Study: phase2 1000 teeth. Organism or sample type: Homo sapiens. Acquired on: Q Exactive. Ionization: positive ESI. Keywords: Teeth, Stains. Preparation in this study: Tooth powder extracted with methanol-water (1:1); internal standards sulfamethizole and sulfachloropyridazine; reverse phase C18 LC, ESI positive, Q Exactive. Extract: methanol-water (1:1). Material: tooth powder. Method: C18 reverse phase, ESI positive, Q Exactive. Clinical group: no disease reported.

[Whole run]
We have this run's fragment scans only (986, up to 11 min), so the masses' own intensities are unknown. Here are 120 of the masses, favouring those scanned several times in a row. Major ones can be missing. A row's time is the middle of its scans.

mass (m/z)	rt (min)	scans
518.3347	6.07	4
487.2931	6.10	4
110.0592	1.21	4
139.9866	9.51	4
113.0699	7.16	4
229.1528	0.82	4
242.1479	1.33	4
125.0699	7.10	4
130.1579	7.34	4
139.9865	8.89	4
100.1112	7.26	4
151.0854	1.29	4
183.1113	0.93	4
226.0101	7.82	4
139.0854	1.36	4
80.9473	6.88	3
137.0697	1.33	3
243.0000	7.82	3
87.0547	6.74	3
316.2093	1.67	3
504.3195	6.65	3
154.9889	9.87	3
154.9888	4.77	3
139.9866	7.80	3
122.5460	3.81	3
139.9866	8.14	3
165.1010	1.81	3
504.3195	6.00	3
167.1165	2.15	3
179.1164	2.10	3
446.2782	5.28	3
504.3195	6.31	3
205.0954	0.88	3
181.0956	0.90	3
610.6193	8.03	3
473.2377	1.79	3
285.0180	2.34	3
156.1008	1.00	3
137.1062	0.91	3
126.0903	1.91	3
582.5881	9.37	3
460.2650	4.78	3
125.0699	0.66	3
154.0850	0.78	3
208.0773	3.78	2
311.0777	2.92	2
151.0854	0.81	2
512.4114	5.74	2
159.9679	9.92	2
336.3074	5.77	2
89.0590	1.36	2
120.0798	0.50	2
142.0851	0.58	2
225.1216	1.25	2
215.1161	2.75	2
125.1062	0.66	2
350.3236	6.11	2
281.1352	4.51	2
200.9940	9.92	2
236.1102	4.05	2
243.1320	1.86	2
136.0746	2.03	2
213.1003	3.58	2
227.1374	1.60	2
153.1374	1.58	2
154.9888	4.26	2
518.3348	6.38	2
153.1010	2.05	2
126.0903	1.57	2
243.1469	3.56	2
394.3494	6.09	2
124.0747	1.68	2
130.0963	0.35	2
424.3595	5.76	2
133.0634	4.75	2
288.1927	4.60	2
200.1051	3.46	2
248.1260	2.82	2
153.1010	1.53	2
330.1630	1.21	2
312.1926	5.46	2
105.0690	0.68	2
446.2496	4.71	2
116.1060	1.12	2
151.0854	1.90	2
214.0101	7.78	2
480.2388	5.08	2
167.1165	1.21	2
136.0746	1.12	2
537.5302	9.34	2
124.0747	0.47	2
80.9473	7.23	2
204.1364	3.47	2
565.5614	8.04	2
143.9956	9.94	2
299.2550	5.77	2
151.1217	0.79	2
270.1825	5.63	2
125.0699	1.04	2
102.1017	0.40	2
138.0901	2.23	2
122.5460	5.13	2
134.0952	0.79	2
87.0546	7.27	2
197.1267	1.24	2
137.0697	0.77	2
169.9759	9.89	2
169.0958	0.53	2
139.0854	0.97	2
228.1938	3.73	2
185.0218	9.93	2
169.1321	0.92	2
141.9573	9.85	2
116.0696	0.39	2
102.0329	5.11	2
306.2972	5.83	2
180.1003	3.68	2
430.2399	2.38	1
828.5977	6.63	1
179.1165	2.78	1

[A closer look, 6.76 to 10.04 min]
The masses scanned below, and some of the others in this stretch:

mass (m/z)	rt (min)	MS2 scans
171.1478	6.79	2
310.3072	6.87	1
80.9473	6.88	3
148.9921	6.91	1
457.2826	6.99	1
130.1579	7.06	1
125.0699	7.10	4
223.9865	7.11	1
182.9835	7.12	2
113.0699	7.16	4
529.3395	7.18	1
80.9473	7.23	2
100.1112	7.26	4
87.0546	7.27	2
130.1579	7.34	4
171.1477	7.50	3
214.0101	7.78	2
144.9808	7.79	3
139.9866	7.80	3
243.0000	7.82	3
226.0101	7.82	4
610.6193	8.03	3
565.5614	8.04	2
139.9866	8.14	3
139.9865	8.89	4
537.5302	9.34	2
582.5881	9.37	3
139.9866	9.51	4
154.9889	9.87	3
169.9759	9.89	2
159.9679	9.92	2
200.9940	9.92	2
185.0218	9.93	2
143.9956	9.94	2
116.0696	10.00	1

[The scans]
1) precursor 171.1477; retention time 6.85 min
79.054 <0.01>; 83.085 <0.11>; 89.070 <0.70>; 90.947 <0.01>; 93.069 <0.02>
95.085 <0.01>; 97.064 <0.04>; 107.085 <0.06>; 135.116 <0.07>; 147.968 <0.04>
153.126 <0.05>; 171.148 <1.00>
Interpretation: C9H19N2O+; most likely C9H18N2O as [M+H]+. No structure assigned.
Ranked candidates for C9H18N2O [M+H]+: 3-Cyclohexyl-1,1-dimethylurea, CN(C)C(=O)NC1CCCCC1 0.24; 1-Cyclohexyl-3-ethylurea, CCNC(=O)NC1CCCCC1 0.05; not listed 0.71
Annotated peaks: m/z 83.085 C6H11+ (C3H8N2O lost); m/z 89.070 C3H9N2O+ (C6H10 lost); m/z 97.064 C6H9O+ (C3H10N2 lost); m/z 107.085 C8H11+; m/z 171.148 precursor

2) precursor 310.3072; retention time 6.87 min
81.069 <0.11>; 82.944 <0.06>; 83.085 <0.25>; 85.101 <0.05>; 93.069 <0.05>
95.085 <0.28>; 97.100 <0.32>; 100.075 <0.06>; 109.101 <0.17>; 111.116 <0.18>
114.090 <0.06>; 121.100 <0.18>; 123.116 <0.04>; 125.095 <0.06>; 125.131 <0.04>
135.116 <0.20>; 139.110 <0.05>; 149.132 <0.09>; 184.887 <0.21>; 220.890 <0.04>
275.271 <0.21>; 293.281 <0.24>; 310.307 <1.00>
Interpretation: C20H40NO+; most likely C20H39NO as [M+H]+. No structure assigned.
Annotated peaks: m/z 81.069 C6H9+; m/z 83.085 C6H11+; m/z 85.101 C6H13+; m/z 93.069 C7H9+; m/z 95.085 C7H11+; m/z 97.100 C7H13+; m/z 100.075 C5H10NO+; m/z 109.101 C8H13+; m/z 111.116 C8H15+; m/z 114.090 C6H12NO+; m/z 121.100 C9H13+; m/z 123.116 C9H15+; m/z 125.095 C8H13O+; m/z 125.131 C9H17+; m/z 135.116 C10H15+; m/z 139.110 C9H15O+; m/z 149.132 C11H17+; m/z 275.271 C20H35+ (H2O + NH3 lost); m/z 293.281 C20H37O+ (NH3 lost); m/z 310.307 precursor

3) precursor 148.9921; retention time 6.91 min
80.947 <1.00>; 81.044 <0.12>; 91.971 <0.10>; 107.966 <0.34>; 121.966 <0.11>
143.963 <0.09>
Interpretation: Likely inorganic or metal-containing ion. A better scan would help confirm this.

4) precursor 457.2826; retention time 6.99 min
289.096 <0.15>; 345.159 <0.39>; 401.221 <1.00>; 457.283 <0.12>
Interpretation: C28H42O3P+; most likely C28H41O3P as [M+H]+. No structure assigned.
Ranked candidates for C28H41O3P [M+H]+: CC(C)(C)c1cc(C(C)(C)C)c2op(O)oc3c(C(C)(C)C)cc(C(C)(C)C)cc3c2c1 0.27; not listed 0.73
Annotated peaks: m/z 289.096 C16H18O3P+; m/z 345.159 C20H26O3P+; m/z 401.221 C24H34O3P+ (C4H8 lost); m/z 457.283 precursor

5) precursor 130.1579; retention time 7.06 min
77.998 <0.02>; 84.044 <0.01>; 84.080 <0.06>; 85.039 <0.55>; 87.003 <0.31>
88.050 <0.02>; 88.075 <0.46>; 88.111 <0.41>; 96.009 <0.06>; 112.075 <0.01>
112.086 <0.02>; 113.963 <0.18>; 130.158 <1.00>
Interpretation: Ion formula probably C8H20N+. The call may need more than this one scan.

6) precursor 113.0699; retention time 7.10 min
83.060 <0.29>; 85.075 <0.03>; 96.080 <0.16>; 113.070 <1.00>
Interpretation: C5H9N2O+; most likely C5H8N2O as [M+H]+. No structure assigned.
Ranked candidates for C5H8N2O [M+H]+: (1-methylpyrazol-4-yl)methanol, Cn1cc(CO)cn1 0.04; 2H-pyrimidin-1-ylmethanol, OCN1C=CC=NC1 0.04; (2-methylpyrazol-3-yl)methanol, Cn1nccc1CO 0.04; (4-methylpyrazol-1-yl)methanol, Cc1cnn(CO)c1 0.04; not listed 0.84
Annotated peaks: m/z 83.060 C4H7N2+ (CH2O lost); m/z 85.075 C4H9N2+ (CO lost); m/z 113.070 precursor

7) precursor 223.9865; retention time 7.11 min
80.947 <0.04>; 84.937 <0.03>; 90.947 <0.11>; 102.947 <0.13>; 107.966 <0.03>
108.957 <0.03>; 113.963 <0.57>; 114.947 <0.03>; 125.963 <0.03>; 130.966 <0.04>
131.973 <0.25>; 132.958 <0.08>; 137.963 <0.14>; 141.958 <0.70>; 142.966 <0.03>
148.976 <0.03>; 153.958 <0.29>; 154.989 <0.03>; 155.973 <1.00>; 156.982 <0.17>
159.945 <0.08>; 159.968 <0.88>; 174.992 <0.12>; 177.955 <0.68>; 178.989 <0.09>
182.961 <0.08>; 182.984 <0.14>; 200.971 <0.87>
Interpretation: Likely inorganic or metal-containing ion.

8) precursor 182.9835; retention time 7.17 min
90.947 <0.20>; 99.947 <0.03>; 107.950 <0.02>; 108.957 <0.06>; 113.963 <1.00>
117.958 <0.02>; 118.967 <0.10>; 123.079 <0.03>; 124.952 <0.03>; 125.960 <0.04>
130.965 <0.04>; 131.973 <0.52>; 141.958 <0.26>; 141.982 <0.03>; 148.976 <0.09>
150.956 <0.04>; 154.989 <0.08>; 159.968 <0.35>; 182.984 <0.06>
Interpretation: Likely inorganic or metal-containing ion.

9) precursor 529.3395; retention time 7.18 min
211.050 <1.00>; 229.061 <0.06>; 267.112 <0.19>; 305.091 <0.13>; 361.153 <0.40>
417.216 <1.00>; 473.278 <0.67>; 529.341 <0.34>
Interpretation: Mass differences fit C4H8 to 473.278. Tentative formulas, best first: C32H50O4P+, score 0.46. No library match.

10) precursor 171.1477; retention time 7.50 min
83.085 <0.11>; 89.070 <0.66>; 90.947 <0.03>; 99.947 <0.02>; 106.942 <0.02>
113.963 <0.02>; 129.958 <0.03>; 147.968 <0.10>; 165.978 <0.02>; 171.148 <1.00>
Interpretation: C9H19N2O+; most likely C9H18N2O as [M+H]+. No structure assigned. A better scan would help confirm this.
Annotated peaks: m/z 83.085 C6H11+ (C3H8N2O lost); m/z 89.070 C3H9N2O+ (C6H10 lost); m/z 171.148 precursor

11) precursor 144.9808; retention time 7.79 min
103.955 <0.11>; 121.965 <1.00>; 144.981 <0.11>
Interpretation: Likely inorganic or metal-containing ion.

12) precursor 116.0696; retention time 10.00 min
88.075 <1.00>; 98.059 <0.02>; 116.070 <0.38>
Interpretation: C5H10NO2+; most likely C5H9NO2 as [M+H]+. No structure assigned.
Annotated peaks: m/z 88.075 C4H10NO+ (CO lost); m/z 116.070 precursor

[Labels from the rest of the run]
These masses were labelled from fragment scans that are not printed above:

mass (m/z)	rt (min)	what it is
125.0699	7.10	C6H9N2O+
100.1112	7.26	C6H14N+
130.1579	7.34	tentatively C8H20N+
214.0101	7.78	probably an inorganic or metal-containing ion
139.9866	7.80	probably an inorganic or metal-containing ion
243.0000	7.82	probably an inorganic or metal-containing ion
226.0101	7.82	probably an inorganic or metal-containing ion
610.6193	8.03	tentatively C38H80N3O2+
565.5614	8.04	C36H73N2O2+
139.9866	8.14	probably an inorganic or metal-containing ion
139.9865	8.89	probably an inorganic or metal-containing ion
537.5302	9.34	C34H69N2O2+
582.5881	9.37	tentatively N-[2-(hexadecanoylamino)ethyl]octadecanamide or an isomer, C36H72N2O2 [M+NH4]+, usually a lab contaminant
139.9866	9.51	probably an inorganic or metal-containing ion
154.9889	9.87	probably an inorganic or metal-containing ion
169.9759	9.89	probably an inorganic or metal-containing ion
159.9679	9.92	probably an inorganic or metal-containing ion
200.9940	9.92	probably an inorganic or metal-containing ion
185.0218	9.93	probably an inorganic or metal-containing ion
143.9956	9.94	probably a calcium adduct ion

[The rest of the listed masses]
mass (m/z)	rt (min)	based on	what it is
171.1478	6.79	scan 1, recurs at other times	probably C9H18N2O [M+H]+ (perhaps background, or a peak's tail)
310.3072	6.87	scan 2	probably C20H39NO [M+H]+
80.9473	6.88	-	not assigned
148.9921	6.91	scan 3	probably an inorganic or metal-containing ion
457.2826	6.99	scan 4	probably C28H41O3P [M+H]+
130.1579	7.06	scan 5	tentatively C8H20N+
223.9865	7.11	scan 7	probably an inorganic or metal-containing ion
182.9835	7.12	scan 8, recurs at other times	probably an inorganic or metal-containing ion (perhaps background, or a peak's tail)
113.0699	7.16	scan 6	probably C5H8N2O [M+H]+
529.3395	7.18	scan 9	not assigned
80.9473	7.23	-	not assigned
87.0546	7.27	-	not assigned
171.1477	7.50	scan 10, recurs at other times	probably C9H18N2O [M+H]+ (perhaps background, or a peak's tail)
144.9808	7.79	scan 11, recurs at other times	probably an inorganic or metal-containing ion (perhaps background, or a peak's tail)
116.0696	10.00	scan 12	probably C5H9NO2 [M+H]+